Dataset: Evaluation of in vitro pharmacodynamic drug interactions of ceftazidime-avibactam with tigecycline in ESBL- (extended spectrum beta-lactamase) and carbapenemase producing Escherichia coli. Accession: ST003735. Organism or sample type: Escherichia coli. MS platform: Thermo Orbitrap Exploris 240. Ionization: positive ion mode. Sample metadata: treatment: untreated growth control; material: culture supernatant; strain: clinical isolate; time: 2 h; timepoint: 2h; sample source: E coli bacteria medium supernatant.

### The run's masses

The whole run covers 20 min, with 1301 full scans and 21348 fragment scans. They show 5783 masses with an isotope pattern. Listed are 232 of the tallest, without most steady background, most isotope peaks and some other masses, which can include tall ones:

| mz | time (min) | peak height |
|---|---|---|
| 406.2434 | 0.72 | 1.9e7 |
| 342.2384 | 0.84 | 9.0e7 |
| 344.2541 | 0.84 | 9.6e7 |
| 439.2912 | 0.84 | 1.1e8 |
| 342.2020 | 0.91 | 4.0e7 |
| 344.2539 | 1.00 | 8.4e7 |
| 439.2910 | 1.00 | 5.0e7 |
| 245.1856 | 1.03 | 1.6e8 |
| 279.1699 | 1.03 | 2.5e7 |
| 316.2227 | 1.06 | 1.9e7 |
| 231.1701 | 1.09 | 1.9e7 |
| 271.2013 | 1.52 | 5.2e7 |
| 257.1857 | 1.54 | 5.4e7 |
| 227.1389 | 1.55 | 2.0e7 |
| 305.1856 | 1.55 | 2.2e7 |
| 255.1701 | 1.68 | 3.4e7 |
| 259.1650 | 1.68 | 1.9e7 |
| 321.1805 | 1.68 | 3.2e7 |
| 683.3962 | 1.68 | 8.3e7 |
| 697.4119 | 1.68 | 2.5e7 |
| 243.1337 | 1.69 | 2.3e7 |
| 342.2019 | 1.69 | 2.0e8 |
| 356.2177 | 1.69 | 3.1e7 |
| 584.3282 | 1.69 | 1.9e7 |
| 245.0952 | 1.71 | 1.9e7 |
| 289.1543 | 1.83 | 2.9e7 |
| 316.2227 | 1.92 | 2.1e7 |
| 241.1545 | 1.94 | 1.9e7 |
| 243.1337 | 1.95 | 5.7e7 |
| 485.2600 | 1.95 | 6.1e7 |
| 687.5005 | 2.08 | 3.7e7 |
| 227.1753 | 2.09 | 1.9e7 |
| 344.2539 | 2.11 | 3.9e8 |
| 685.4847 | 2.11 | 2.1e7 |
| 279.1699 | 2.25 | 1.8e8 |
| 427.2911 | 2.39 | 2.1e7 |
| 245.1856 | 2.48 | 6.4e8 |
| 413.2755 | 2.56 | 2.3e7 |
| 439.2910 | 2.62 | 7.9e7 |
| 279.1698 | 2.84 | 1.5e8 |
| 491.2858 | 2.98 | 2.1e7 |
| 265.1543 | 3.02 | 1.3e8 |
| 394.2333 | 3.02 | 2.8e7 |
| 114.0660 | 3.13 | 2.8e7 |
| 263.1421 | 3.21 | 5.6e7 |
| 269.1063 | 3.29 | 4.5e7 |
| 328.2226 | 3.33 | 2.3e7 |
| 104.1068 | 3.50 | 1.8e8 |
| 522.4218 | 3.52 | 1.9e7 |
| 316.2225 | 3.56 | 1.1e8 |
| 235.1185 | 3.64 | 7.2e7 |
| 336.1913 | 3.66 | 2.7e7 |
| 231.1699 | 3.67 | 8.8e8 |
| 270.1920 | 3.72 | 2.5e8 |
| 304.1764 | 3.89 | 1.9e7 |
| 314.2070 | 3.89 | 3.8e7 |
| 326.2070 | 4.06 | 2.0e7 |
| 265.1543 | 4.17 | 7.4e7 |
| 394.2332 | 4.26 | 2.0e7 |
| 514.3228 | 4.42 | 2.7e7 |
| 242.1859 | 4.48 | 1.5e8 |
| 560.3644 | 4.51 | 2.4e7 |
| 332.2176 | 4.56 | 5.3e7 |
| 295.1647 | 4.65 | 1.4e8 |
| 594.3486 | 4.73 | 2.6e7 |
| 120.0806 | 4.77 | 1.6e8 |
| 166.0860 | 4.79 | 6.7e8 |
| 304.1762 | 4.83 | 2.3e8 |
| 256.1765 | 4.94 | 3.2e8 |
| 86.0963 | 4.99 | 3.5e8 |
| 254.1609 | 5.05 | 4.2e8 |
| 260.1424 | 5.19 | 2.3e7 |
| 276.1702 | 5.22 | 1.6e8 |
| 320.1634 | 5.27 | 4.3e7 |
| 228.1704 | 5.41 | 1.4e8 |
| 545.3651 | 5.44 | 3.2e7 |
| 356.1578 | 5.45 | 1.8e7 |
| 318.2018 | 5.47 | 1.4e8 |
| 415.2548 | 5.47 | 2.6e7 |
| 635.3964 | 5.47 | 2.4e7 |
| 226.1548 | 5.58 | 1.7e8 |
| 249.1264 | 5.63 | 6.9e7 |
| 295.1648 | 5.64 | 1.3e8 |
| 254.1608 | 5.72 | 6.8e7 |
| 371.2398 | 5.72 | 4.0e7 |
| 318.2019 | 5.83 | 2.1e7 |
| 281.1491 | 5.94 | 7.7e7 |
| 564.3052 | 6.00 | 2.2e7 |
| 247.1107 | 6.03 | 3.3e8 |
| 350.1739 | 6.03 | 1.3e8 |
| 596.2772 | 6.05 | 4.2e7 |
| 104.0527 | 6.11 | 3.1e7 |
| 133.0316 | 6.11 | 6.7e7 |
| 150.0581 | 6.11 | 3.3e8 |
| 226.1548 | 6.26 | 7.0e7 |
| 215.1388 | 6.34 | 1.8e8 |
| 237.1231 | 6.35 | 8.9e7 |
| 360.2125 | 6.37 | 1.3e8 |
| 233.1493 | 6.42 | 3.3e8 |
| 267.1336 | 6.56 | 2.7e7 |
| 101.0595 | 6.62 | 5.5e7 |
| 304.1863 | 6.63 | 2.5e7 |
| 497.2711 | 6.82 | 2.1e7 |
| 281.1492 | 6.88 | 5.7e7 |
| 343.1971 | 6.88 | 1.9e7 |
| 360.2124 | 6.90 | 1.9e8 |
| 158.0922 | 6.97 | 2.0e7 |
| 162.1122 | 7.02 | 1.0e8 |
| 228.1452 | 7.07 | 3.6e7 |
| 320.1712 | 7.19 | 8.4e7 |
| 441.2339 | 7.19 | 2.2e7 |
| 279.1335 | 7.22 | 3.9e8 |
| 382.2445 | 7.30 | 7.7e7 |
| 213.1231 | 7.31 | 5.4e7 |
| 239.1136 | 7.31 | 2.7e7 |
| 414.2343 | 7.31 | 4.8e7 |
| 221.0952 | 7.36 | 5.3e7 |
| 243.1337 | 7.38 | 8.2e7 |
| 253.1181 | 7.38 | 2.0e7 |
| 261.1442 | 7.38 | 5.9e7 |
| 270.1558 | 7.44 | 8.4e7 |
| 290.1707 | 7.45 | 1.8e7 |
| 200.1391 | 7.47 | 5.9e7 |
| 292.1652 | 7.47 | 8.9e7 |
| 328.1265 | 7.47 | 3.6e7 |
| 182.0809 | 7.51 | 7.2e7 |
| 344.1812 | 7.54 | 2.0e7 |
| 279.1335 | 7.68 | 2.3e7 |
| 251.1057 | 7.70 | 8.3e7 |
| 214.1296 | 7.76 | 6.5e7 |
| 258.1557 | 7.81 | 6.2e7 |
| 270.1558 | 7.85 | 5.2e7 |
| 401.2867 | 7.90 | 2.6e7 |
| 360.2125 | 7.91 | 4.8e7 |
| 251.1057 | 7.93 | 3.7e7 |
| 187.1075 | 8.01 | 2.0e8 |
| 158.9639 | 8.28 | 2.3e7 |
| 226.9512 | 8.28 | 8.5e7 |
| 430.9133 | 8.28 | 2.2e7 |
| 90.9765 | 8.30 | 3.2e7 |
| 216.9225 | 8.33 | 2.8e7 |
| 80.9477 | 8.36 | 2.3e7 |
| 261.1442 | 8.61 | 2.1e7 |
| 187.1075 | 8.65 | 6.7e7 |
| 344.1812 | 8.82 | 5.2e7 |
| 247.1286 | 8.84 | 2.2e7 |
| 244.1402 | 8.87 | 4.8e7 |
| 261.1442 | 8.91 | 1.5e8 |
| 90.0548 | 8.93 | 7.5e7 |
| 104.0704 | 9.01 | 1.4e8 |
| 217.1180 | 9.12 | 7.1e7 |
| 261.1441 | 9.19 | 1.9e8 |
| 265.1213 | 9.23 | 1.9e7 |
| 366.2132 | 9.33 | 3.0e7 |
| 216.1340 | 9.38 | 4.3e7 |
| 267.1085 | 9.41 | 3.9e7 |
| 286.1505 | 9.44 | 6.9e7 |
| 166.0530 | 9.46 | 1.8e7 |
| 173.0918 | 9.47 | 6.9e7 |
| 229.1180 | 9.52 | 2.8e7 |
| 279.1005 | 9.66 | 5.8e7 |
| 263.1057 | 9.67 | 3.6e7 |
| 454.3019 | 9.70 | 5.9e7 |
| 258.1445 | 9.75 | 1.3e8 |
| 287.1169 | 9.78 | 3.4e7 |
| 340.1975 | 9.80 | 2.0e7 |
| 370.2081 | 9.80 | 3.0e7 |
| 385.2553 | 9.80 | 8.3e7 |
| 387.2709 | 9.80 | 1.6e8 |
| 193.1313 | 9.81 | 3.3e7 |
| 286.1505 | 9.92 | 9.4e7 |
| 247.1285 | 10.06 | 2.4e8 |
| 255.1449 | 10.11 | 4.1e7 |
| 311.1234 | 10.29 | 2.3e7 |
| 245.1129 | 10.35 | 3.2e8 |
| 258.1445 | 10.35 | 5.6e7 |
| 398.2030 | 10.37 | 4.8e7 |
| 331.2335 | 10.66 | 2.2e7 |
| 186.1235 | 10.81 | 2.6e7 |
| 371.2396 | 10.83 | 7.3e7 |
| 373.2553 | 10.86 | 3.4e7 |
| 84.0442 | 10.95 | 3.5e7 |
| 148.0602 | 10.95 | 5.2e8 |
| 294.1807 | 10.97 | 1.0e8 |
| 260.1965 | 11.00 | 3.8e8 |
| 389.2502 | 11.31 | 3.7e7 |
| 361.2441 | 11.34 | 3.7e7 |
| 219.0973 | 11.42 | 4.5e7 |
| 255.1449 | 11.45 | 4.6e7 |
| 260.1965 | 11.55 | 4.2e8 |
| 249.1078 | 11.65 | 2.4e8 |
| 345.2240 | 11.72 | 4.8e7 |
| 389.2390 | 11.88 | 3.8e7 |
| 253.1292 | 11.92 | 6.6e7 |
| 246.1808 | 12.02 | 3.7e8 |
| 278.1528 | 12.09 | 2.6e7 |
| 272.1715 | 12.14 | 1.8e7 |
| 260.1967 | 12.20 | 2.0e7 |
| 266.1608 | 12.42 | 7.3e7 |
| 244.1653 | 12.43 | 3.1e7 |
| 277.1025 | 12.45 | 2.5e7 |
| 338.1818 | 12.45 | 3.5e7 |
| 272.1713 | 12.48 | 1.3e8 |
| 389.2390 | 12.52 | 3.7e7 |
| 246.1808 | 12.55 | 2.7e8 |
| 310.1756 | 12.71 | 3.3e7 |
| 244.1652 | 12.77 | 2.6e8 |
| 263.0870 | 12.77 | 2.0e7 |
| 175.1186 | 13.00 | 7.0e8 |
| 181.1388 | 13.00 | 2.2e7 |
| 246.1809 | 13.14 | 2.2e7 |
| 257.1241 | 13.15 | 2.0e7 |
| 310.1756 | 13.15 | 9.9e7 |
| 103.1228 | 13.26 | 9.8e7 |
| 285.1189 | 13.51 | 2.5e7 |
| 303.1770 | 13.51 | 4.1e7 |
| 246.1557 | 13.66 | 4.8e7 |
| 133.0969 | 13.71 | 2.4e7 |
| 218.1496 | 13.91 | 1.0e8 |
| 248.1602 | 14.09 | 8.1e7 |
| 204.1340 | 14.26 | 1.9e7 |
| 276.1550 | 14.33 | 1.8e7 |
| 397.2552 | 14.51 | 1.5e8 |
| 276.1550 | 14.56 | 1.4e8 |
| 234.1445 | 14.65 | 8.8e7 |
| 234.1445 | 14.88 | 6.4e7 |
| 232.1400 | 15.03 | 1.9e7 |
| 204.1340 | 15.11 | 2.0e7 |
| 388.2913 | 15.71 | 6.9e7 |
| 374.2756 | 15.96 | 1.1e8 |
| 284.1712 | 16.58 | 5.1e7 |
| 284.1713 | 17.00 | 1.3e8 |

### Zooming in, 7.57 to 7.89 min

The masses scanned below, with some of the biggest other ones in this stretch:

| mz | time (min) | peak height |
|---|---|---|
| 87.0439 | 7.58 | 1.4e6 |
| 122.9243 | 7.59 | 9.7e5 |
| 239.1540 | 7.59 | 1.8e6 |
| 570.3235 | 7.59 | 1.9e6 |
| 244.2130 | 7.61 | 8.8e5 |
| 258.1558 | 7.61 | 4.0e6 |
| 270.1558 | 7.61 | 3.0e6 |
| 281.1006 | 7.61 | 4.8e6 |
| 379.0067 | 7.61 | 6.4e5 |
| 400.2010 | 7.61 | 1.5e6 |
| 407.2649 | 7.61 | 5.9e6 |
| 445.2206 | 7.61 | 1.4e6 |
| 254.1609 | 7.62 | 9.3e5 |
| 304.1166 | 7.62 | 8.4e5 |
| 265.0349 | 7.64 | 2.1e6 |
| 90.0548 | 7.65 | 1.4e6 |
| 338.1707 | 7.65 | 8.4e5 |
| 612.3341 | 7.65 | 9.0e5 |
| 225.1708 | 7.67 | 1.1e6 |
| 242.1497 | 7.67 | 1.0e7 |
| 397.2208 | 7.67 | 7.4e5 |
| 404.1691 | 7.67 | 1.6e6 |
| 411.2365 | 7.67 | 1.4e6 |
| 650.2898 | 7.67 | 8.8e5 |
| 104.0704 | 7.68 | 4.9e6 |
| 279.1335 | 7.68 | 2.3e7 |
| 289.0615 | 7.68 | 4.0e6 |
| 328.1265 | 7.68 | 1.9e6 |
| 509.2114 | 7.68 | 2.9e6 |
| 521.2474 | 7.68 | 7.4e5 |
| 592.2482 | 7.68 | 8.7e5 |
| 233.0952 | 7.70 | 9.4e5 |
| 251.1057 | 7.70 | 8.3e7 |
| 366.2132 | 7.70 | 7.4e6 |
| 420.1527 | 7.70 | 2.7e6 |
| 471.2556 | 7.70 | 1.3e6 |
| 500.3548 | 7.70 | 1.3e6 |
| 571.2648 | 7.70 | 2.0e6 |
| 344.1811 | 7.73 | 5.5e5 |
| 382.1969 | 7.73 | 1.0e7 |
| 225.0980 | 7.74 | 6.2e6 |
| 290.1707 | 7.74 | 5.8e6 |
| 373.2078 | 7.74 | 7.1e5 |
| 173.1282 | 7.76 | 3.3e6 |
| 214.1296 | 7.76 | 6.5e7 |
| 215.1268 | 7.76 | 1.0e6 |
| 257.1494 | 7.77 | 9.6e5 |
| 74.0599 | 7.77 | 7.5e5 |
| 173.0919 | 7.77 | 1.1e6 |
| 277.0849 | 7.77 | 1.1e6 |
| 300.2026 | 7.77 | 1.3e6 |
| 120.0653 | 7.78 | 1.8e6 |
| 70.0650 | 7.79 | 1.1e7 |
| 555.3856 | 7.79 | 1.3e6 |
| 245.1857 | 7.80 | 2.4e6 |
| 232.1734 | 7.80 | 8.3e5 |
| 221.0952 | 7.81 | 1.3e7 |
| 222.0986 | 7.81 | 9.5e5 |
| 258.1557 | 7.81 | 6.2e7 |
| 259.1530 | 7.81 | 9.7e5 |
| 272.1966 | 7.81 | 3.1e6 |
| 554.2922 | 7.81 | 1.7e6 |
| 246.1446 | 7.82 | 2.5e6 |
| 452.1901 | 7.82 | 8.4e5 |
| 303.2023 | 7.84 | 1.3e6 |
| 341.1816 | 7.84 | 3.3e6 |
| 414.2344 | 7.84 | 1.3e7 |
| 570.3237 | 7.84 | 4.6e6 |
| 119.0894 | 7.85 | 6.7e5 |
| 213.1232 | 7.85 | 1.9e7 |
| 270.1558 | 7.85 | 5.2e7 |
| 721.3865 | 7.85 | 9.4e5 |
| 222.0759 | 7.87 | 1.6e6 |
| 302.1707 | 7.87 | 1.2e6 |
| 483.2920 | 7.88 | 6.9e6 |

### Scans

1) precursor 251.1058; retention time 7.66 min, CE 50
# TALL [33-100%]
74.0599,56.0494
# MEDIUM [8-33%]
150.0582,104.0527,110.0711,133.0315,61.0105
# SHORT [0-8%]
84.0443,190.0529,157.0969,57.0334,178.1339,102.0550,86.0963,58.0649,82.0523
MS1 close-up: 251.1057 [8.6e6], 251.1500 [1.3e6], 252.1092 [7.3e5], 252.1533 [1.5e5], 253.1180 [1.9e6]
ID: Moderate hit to Thr-Met, CSCCC(NC(=O)C(N)C(C)O)C(=O)O; C9H18N2O4S as [M+H]+. The formula is firmer than the structure. Compound class: Organic acids and derivatives / Carboxylic acids and derivatives.
Peak assignments: 56.0494: C3H6N+ loss of C6H13NO4S; 57.0334: C3H5O+ loss of C6H14N2O3S; 58.0649: C3H8N+ loss of C6H11NO4S; 61.0105: C2H5S+ loss of C7H14N2O4; 74.0599: C3H8NO+ loss of C6H11NO3S; 84.0443: C4H6NO+ loss of C5H13NO3S; 86.0963: C5H12N+ loss of C4H7NO4S; 102.0550: C4H8NO2+ loss of C5H11NO2S; 104.0527: C4H10NS+ loss of C5H9NO4; 133.0315: C5H9O2S+ loss of C4H10N2O2; 150.0582: C5H12NO2S+ loss of C4H7NO2; 157.0969: C7H13N2O2+ loss of C2H6O2S; 190.0529: C7H12NO3S+ loss of C2H7NO

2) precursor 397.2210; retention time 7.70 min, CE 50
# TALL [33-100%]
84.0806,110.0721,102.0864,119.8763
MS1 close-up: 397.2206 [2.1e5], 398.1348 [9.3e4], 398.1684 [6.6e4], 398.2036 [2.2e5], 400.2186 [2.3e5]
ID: Ion formula probably C17H34KN4O4+. Another ion of the same compound would help confirm this.
Peak assignments: 84.0806: C5H10N+; 110.0721: C5H8N3+

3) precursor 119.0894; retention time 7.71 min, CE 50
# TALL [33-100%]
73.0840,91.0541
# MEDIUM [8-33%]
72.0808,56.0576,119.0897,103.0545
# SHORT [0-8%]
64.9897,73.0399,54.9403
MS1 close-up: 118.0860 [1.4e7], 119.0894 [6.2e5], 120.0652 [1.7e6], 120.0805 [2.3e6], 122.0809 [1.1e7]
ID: Precursor loses CH2O2 to 73.0840. No formula scored well. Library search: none.

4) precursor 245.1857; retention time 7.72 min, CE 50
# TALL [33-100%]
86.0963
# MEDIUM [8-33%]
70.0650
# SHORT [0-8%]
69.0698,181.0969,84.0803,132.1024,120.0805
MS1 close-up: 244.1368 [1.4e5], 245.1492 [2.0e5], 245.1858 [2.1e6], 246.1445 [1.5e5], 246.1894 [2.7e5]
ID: Tentatively H-Leu-Ile-OH, CCC(C)C(NC(=O)C(N)CC(C)C)C(=O)O or a related isomer (C12H24N2O3, [M+H]+). Likely class: Carboxylic acids and derivatives.
Peak assignments: 69.0698: C5H9+ loss of C7H16N2O3; 70.0650: C4H8N+ loss of C8H17NO3; 86.0963: C5H12N+ loss of C7H13NO3

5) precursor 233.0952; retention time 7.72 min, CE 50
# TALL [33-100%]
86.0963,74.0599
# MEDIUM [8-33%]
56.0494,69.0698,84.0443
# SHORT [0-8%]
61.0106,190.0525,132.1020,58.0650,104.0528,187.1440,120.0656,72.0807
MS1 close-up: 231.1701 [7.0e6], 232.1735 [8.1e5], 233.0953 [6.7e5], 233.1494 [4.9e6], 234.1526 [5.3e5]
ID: Appears at about the same time as scan 1, and together they fit one molecule, C9H18N2O4S, as [M+H]+ there and [M+H-H2O]+ here. That would make the ion C9H17N2O3S+.
Peak assignments: 56.0494: C3H6N+ loss of C6H11NO3S; 61.0106: C2H5S+ loss of C7H12N2O3; 69.0698: C5H9+ loss of C4H8N2O3S; 74.0599: C3H8NO+ loss of C6H9NO2S; 84.0443: C4H6NO+ loss of C5H11NO2S; 86.0963: C5H12N+ loss of C4H5NO3S; 190.0525: C7H12NO3S+ loss of C2H5N

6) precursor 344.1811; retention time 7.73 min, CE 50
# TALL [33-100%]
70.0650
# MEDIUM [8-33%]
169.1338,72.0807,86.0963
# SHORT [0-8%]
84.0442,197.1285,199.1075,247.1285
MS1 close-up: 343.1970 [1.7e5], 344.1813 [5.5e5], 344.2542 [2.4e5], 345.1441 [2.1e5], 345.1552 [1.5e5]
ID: [M+H]+ of C15H25N3O6; probably Pro-Val-Glu, CC(C)C(NC(=O)C1CCCN1)C(=O)NC(CCC(=O)O)C(=O)O or a near isomer.
Peak assignments: 70.0650: C4H8N+; 72.0807: C4H10N+; 86.0963: C5H12N+; 169.1338: C9H17N2O+ loss of C6H9NO5

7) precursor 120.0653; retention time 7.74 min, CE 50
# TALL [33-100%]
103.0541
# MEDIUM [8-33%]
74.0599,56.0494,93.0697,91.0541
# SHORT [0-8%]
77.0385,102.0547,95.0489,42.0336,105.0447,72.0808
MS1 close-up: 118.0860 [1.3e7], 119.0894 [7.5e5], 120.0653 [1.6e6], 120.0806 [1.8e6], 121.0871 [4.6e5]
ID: The ion is C4H10NO3+. The spectrum may be mixed.

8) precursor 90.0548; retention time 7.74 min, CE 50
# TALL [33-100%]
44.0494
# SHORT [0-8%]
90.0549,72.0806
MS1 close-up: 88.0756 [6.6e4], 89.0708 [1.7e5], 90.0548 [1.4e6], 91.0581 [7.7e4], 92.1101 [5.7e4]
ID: [M+H]+ of C3H7NO2; best candidate, uncertain: Alanine, CC(N)C(=O)O. Likely class: Carboxylic acids and derivatives.
Possible structures for C3H7NO2 [M+H]+ (probability): Alanine, CC(N)C(=O)O: 0.51; Sarcosine, CNCC(=O)O: 0.13; none of these: 0.36
Peak assignments: 44.0494: C2H6N+ loss of CH2O2; 90.0549: C3H8NO2+ precursor

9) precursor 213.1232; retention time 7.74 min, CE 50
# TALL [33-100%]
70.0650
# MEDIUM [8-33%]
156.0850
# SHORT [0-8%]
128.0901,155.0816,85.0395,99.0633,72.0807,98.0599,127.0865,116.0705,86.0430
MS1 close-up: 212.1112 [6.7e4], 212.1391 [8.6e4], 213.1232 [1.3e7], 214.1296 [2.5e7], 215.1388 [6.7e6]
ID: Likely formula C10H16N2O3 ([M+H]+, ion C10H17N2O3+).
Peak assignments: 70.0650: C4H8N+ loss of C6H9NO3; 72.0807: C4H10N+ loss of C6H7NO3; 85.0395: C3H5N2O+ loss of C7H12O2; 98.0599: C5H8NO+ loss of C5H9NO2; 155.0816: C7H11N2O2+ loss of C3H6O

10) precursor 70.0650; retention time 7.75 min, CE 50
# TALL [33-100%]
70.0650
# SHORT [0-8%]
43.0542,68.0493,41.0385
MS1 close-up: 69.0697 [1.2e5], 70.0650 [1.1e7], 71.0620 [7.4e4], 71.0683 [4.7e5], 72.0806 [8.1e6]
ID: The ion is C4H8N+.
Peak assignments: 41.0385: C3H5+ loss of CH3N; 43.0542: C3H7+ loss of HCN; 70.0650: C4H8N+ precursor

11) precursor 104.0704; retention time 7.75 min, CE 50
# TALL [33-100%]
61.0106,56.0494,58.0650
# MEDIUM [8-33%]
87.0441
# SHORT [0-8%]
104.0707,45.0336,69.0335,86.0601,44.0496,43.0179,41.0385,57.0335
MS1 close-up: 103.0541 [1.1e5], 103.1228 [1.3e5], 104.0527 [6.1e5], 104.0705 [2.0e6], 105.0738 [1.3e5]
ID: Likely formula C4H9NO2 ([M+H]+, ion C4H10NO2+).
Possible structures for C4H9NO2 [M+H]+ (probability): (3-aminooxetan-3-yl)methanol, NC1(CO)COC1: 0.11; none of these: 0.89
Peak assignments: 45.0336: C2H5O+ loss of C2H5NO; 56.0494: C3H6N+ loss of CH4O2; 58.0650: C3H8N+ loss of CH2O2; 69.0335: C4H5O+ loss of H2O + NH3; 86.0601: C4H8NO+ loss of H2O; 87.0441: C4H7O2+ loss of NH3; 104.0707: C4H10NO2+ precursor

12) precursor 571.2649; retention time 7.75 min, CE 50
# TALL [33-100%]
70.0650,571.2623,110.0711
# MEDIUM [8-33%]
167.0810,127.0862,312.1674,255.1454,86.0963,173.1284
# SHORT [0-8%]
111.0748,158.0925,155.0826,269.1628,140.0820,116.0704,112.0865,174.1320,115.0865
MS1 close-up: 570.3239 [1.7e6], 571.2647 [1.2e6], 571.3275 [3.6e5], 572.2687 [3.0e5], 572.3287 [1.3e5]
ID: Low-mass fragments fit 173.1284 C8H17N2O2+, 167.0810 C8H11N2O2+, 127.0862 C6H11N2O+, 110.0711 C5H8N3+, 86.0963 C5H12N+, 70.0650 C4H8N+. Commonly read as 110.0711 (histidine immonium), 70.0650 (proline immonium), though other structures fit. No formula scored well. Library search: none.

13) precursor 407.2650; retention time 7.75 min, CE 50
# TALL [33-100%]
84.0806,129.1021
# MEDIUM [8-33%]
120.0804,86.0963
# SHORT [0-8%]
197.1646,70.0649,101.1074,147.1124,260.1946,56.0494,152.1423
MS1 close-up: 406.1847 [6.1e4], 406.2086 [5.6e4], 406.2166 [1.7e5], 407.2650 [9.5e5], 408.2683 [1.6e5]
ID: Tentatively phenylalanylleucyllysine, CC(C)CC(NC(=O)C(N)Cc1ccccc1)C(=O)NC(CCCCN)C(=O)O or a related isomer (C21H34N4O4, [M+H]+).
Peak assignments: 70.0649: C4H8N+; 84.0806: C5H10N+; 86.0963: C5H12N+; 120.0804: C8H10N+; 129.1021: C6H13N2O+; 197.1646: C11H21N2O+

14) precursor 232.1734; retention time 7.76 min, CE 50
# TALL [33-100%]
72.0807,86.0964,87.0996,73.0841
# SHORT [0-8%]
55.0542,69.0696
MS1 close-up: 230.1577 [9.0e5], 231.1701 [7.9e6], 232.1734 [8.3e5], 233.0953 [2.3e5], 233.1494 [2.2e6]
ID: Tentatively ValylIsoleucine, CCC(C)C(NC(=O)C(N)C(C)C)C(=O)O or a related isomer (C11H22N2O3, [M+H]+). Likely class: Carboxylic acids and derivatives. What was isolated is the M+1 isotope of that ion.

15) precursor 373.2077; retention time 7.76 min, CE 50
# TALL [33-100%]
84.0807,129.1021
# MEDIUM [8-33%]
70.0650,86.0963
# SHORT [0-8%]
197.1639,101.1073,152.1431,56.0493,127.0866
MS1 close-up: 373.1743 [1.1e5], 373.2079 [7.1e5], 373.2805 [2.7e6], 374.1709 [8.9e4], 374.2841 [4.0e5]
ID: Ion formula probably C16H29N4O6+. The spectrum may be mixed.
Peak assignments: 70.0650: C4H8N+; 84.0807: C5H10N+; 86.0963: C5H12N+; 101.1073: C5H13N2+; 129.1021: C6H13N2O+; 197.1639: C11H21N2O+ loss of C5H8N2O5

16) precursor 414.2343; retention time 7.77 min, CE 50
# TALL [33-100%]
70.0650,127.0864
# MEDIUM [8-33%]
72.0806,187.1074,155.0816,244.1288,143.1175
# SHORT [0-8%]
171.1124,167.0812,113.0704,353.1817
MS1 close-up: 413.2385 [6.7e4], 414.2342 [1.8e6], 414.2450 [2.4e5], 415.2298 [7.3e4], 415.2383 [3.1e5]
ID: Tentatively CC(N)C(=O)NC(C(=O)NCC(=O)N1CCCC1C(=O)NC(C)C(=O)O)C(C)C or a related isomer (C18H31N5O6, [M+H]+). Likely class: Polypeptides.
Possible structures for C18H31N5O6 [M+H]+ (probability): CC(N)C(=O)NC(C(=O)NCC(=O)N1CCCC1C(=O)NC(C)C(=O)O)C(C)C: 0.39; CC(NC(=O)C1CCCN1C(=O)CNC(=O)C(C)NC(=O)C(N)C(C)C)C(=O)O (in silico): 0.03; none of these: 0.58
Peak assignments: 70.0650: C4H8N+; 72.0806: C4H10N+; 127.0864: C6H11N2O+; 143.1175: C7H15N2O+; 155.0816: C7H11N2O2+; 187.1074: C8H15N2O3+; 244.1288: C10H18N3O4+ loss of C8H14N2O2

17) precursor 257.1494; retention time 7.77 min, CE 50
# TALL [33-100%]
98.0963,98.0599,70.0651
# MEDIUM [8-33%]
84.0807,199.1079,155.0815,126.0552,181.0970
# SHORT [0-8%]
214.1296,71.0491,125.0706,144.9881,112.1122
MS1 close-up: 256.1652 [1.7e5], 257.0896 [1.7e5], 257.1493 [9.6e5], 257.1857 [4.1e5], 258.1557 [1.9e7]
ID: Low-mass fragments fit 155.0815 C7H11N2O2+, 126.0552 C6H8NO2+, 125.0706 C6H9N2O+, 98.0963 C6H12N+, 98.0599 C5H8NO+, 84.0807 C5H10N+, 71.0491 C4H7O+, 70.0651 C4H8N+. Commonly read as 84.0807 (lysine or pipecolate immonium), 70.0651 (proline immonium), though other structures fit. No formula scored well. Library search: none.

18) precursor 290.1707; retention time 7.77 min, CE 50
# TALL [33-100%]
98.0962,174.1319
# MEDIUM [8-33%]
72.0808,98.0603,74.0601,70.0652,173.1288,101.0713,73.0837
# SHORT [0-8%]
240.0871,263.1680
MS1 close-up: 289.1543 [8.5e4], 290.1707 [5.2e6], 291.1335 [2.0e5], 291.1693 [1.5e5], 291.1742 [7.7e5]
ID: Ion formula probably C12H24N3O5+.
Peak assignments: 70.0652: C4H8N+; 72.0808: C4H10N+; 74.0601: C3H8NO+; 98.0603: C5H8NO+ loss of C7H16N2O4; 98.0962: C6H12N+ loss of C6H12N2O5; 101.0713: C4H9N2O+ loss of C8H15NO4; 173.1288: C8H17N2O2+ loss of C4H7NO3

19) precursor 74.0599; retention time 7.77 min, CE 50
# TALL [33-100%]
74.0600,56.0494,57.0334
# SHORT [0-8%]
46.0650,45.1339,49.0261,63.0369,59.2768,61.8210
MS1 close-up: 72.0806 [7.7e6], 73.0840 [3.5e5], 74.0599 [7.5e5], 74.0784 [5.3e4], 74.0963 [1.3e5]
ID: The ion is C3H8NO+. May be an in-source fragment.
Peak assignments: 46.0650: C2H8N+ loss of CO; 56.0494: C3H6N+ loss of H2O; 57.0334: C3H5O+ loss of NH3; 74.0600: C3H8NO+ precursor

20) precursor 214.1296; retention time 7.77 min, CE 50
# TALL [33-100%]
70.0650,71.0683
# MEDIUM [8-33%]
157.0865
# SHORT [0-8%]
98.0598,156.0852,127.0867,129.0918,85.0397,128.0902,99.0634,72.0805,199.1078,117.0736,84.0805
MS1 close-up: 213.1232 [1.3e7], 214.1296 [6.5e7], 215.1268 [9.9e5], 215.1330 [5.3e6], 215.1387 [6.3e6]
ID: Ion formula probably C8H16N5O2+.
Peak assignments: 70.0650: C4H8N+ loss of C4H8N4O2; 72.0805: C4H10N+ loss of C4H6N4O2; 85.0397: C3H5N2O+ loss of C5H11N3O; 98.0598: C5H8NO+ loss of C3H8N4O; 127.0867: C6H11N2O+ loss of C2H5N3O

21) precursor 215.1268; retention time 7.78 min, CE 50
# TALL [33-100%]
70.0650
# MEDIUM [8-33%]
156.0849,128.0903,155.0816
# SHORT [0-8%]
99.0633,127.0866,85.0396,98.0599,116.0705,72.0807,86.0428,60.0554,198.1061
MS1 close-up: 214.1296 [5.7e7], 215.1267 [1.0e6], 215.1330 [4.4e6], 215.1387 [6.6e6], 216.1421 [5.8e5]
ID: Low-mass fragments fit 155.0816 C7H11N2O2+, 70.0650 C4H8N+. Commonly read as 70.0650 (proline immonium), though other structures fit. No formula scored well. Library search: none. The spectrum may be mixed.

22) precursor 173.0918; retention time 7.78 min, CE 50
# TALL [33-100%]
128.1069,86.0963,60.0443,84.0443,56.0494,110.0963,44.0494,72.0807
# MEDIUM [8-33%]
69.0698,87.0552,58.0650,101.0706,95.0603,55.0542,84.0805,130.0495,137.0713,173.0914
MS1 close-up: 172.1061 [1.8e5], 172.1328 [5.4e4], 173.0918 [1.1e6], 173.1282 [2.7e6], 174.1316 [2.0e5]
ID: The ion is C7H13N2O3+. The spectrum may be mixed.
Peak assignments: 44.0494: C2H6N+ loss of C5H7NO3; 55.0542: C4H7+ loss of C3H6N2O3; 56.0494: C3H6N+ loss of C4H7NO3; 58.0650: C3H8N+ loss of C4H5NO3; 60.0443: C2H6NO+ loss of C5H7NO2; 69.0698: C5H9+ loss of C2H4N2O3; 72.0807: C4H10N+ loss of C3H3NO3; 84.0443: C4H6NO+ loss of C3H7NO2; 84.0805: C5H10N+ loss of C2H3NO3; 86.0963: C5H12N+ loss of C2HNO3; 87.0552: C3H7N2O+ loss of C4H6O2; 95.0603: C5H7N2+ loss of C2H6O3; 101.0706: C4H9N2O+ loss of C3H4O2; 130.0495: C5H8NO3+ loss of C2H5N; 137.0713: C7H9N2O+ loss of 2 H2O; 173.0914: C7H13N2O3+ precursor

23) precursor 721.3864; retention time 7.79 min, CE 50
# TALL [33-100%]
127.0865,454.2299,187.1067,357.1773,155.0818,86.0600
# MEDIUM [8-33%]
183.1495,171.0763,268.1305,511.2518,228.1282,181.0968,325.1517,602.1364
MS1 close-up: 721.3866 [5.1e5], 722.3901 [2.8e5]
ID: Likely formula C33H52N8O10 ([M+H]+, ion C33H53N8O10+).
Possible structures for C33H52N8O10 [M+H]+ (probability): CC(C)CC(NC(=O)C1CCCN1)C(=O)NCC(=O)N1CCCC1C(=O)N1CC(O)CC1C(=O)NCC(=O)N1CCCC1C(=O)NC(C)C(=O)O (in silico): 0.12; CCC(C)C(NC(=O)C1CCCN1)C(=O)NCC(=O)N1CCCC1C(=O)N1CC(O)CC1C(=O)NCC(=O)N1CCCC1C(=O)NC(C)C(=O)O (in silico): 0.03; none of these: 0.85
Peak assignments: 86.0600: C4H8NO+; 127.0865: C6H11N2O+; 155.0818: C7H11N2O2+; 171.0763: C7H11N2O3+; 181.0968: C9H13N2O2+; 183.1495: C10H19N2O+; 187.1067: C8H15N2O3+; 268.1305: C13H14N7+; 325.1517: C15H17N8O+; 454.2299: C20H32N5O7+

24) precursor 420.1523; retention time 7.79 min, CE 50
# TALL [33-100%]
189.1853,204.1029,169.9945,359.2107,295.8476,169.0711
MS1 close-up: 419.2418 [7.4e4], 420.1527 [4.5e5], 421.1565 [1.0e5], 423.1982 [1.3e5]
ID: The ion is C18H27KN3O6+. Another ion of the same compound would help confirm this.

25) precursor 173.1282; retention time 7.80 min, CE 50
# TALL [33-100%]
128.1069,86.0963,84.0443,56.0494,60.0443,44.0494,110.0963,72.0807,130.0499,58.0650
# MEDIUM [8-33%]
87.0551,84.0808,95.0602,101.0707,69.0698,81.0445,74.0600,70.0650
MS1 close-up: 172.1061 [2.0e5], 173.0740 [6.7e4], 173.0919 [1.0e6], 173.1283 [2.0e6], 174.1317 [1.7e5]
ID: Likely formula C8H16N2O2 ([M+H]+, ion C8H17N2O2+).
Peak assignments: 44.0494: C2H6N+ loss of C6H11NO2; 56.0494: C3H6N+ loss of C5H11NO2; 58.0650: C3H8N+ loss of C5H9NO2; 60.0443: C2H6NO+ loss of C6H11NO; 69.0698: C5H9+ loss of C3H8N2O2; 70.0650: C4H8N+ loss of C4H9NO2; 72.0807: C4H10N+ loss of C4H7NO2; 74.0600: C3H8NO+ loss of C5H9NO; 81.0445: C4H5N2+; 84.0443: C4H6NO+ loss of C4H11NO; 84.0808: C5H10N+ loss of C3H7NO2; 86.0963: C5H12N+ loss of C3H5NO2; 87.0551: C3H7N2O+ loss of C5H10O; 95.0602: C5H7N2+; 101.0707: C4H9N2O+ loss of C4H8O; 110.0963: C7H12N+ loss of CH5NO2; 128.1069: C7H14NO+ loss of CH3NO

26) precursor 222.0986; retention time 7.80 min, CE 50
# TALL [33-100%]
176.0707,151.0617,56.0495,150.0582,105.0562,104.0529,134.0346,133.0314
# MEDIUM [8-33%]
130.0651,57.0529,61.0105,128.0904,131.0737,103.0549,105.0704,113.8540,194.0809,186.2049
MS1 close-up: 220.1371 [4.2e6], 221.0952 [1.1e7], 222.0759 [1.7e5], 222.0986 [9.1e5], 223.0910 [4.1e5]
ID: The ion is C8H17N2O3S+. What was isolated is the M+1 isotope of that ion.

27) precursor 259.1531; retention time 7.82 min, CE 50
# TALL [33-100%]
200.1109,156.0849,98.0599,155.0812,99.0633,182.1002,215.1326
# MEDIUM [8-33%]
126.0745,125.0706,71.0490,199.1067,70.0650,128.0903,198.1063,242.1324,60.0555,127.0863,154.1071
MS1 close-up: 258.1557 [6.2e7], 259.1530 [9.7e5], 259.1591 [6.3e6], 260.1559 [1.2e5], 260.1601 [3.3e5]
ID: Low-mass fragments fit 127.0863 C6H11N2O+, 125.0706 C6H9N2O+, 98.0599 C5H8NO+, 71.0490 C4H7O+, 70.0650 C4H8N+. Commonly read as 70.0650 (proline immonium), though other structures fit. No formula scored well. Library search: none. The spectrum may be mixed.

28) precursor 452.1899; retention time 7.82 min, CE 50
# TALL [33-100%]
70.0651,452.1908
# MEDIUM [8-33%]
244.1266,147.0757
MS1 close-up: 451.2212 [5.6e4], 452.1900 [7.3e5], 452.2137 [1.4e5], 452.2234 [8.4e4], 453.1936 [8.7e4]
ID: Elutes with scan 16, and the two masses fit one molecule, C18H31N5O6, as [M+H]+ there and [M+K]+ here. Tentatively CC(N)C(=O)NC(C(=O)NCC(=O)N1CCCC1C(=O)NC(C)C(=O)O)C(C)C or a related isomer (C18H31N5O6, [M+K]+). Likely class: Polypeptides. Another ion of the same compound would help confirm this.
Peak assignments: 70.0651: C4H8N+; 147.0757: C5H11N2O3+; 452.1908: C18H31KN5O6+ precursor

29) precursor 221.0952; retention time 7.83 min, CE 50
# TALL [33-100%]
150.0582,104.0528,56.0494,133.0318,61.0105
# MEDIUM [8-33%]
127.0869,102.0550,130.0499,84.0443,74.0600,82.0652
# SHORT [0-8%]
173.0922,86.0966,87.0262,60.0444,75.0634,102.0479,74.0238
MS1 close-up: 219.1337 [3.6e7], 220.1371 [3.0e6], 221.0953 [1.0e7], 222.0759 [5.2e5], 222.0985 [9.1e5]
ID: [M+H]+ of C8H16N2O3S; probably Alanyl-methionine, CSCCC(NC(=O)C(C)N)C(=O)O or a near isomer. Likely class: Carboxylic acids and derivatives.
Peak assignments: 56.0494: C3H6N+ loss of C5H11NO3S; 60.0444: C2H6NO+ loss of C6H11NO2S; 61.0105: C2H5S+ loss of C6H12N2O3; 74.0600: C3H8NO+ loss of C5H9NO2S; 82.0652: C5H8N+ loss of C3H9NO3S; 84.0443: C4H6NO+ loss of C4H11NO2S; 86.0966: C5H12N+ loss of C3H5NO3S; 87.0262: C4H7S+ loss of C4H10N2O3; 102.0550: C4H8NO2+ loss of C4H9NOS; 104.0528: C4H10NS+ loss of C4H7NO3; 127.0869: C6H11N2O+ loss of C2H6O2S; 130.0499: C5H8NO3+ loss of C3H9NS; 133.0318: C5H9O2S+ loss of C3H8N2O; 150.0582: C5H12NO2S+ loss of C3H5NO; 173.0922: C7H13N2O3+ loss of CH4S

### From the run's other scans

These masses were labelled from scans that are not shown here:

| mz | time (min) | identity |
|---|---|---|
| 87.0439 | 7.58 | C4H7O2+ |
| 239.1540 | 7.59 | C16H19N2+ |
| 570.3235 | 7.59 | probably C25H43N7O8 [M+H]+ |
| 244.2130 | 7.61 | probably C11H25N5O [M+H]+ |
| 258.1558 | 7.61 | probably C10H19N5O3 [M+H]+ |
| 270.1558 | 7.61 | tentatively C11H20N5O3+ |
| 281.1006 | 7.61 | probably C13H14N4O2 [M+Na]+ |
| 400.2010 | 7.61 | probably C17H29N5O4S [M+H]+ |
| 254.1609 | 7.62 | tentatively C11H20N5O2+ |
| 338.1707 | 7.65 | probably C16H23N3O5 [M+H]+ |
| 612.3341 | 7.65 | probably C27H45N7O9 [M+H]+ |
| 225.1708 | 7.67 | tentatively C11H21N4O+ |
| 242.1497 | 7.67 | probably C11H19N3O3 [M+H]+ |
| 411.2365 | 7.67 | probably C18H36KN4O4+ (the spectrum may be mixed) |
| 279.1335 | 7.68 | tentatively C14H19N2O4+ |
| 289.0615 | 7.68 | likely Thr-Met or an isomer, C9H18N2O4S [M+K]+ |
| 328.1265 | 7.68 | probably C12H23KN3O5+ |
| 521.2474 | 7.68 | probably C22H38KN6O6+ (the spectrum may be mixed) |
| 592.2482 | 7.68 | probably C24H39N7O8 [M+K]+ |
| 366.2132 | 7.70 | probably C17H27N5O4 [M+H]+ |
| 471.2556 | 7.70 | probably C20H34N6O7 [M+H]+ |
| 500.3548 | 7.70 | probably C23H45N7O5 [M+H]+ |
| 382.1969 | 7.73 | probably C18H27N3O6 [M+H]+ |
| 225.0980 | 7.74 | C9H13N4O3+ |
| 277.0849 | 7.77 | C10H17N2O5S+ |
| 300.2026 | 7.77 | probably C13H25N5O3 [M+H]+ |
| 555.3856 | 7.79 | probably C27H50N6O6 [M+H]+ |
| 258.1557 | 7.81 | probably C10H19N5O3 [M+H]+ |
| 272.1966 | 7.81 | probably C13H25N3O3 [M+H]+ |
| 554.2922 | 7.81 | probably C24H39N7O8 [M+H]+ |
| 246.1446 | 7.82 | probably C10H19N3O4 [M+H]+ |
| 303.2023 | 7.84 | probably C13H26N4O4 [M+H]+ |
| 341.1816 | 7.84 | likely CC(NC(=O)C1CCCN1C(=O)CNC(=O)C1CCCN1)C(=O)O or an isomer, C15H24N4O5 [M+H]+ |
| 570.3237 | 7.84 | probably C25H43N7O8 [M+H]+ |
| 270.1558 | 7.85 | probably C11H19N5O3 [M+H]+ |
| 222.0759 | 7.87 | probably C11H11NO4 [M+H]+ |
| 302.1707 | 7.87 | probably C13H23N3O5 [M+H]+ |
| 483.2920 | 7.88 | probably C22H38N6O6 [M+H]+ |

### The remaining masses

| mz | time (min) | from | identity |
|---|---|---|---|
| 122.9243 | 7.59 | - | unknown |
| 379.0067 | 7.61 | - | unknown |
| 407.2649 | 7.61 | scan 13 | tentatively phenylalanylleucyllysine or an isomer, C21H34N4O4 [M+H]+ |
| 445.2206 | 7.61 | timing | probably [M+K]+ of the molecule that gives 407.2649 (tentatively phenylalanylleucyllysine or an isomer) |
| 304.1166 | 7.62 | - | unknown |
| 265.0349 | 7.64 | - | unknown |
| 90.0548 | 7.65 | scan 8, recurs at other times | tentatively Alanine, C3H7NO2 [M+H]+ (perhaps background, or a peak's tail) |
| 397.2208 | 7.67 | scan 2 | tentatively C17H34KN4O4+ |
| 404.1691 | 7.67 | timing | probably [M+K]+ of the molecule that gives 366.2132 (C17H27N5O4) |
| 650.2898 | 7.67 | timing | probably [M+K]+ of the molecule that gives 612.3341 (C27H45N7O9) |
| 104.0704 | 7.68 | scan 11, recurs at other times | probably C4H9NO2 [M+H]+ (perhaps background, or a peak's tail) |
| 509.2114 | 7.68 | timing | probably [M+K]+ of the molecule that gives 471.2556 (C20H34N6O7) |
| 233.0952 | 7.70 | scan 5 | tentatively C9H17N2O3S+ (the spectrum may be mixed) |
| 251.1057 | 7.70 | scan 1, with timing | probably [M+H]+ of the molecule that gives 289.0615 (likely Thr-Met or an isomer) |
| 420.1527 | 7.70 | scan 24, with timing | probably [M+K]+ of the molecule that gives 382.1969 (C18H27N3O6) |
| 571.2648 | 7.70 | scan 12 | unknown |
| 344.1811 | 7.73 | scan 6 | likely Pro-Val-Glu or an isomer, C15H25N3O6 [M+H]+ |
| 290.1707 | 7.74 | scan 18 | tentatively C12H24N3O5+ |
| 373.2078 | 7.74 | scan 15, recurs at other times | tentatively C16H29N4O6+ (the spectrum may be mixed) (perhaps background, or a peak's tail) |
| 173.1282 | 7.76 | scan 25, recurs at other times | probably C8H16N2O2 [M+H]+ (perhaps background, or a peak's tail) |
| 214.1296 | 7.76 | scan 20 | tentatively C8H16N5O2+ |
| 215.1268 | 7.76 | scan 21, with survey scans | probably an isotope peak of 213.1232 |
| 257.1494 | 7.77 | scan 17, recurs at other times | unknown (perhaps background, or a peak's tail) |
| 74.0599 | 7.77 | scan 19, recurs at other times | C3H8NO+ (perhaps background, or a peak's tail) |
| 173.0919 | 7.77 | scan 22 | C7H13N2O3+ (the spectrum may be mixed) |
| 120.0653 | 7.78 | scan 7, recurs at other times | probably C4H10NO3+ (the spectrum may be mixed) (perhaps background, or a peak's tail) |
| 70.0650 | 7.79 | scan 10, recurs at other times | C4H8N+ (perhaps background, or a peak's tail) |
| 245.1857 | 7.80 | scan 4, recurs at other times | tentatively H-Leu-Ile-OH or an isomer, C12H24N2O3 [M+H]+ (perhaps background, or a peak's tail) |
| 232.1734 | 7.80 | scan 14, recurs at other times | perhaps an isotope peak of C11H23N2O3+ (perhaps background, or a peak's tail) |
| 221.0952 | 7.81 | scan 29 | likely Alanyl-methionine or an isomer, C8H16N2O3S [M+H]+ |
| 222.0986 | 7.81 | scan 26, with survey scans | probably an isotope peak of 221.0952 |
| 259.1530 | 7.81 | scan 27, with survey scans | probably an isotope peak of 258.1557 |
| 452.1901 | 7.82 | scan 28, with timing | probably [M+K]+ of the molecule that gives 414.2344 (C18H31N5O6) |
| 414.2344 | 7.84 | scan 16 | tentatively CC(N)C(=O)NC(C(=O)NCC(=O)N1CCCC1C(=O)NC(C)C(=O)O)C(C)C or an isomer, C18H31N5O6 [M+H]+ |
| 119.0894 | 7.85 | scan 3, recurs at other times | unknown (perhaps background, or a peak's tail) |
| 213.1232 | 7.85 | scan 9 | probably C10H16N2O3 [M+H]+ |
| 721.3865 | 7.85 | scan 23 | probably C33H52N8O10 [M+H]+ |

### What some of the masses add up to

- At 7.61 min, 2 masses probably come from one molecule, tentatively phenylalanylleucyllysine or an isomer (C21H34N4O4): 407.2649 [M+H]+ and 445.2206 [M+K]+.
- At 7.65 min, 2 masses probably come from one molecule, C27H45N7O9: 612.3341 [M+H]+ and 650.2898 [M+K]+.
- At 7.68 min, 2 masses probably come from one molecule, likely Thr-Met or an isomer (C9H18N2O4S): 289.0615 [M+K]+ and 251.1057 [M+H]+.
- At 7.70 min, 2 masses probably come from one molecule, C17H27N5O4: 366.2132 [M+H]+ and 404.1691 [M+K]+.
- At 7.70 min, 2 masses probably come from one molecule, C20H34N6O7: 471.2556 [M+H]+ and 509.2114 [M+K]+.
- At 7.73 min, 2 masses probably come from one molecule, C18H27N3O6: 382.1969 [M+H]+ and 420.1527 [M+K]+.
- At 7.84 min, 2 masses probably come from one molecule, tentatively CC(N)C(=O)NC(C(=O)NCC(=O)N1CCCC1C(=O)NC(C)C(=O)O)C(C)C or an isomer (C18H31N5O6): 414.2344 [M+H]+ and 452.1901 [M+K]+.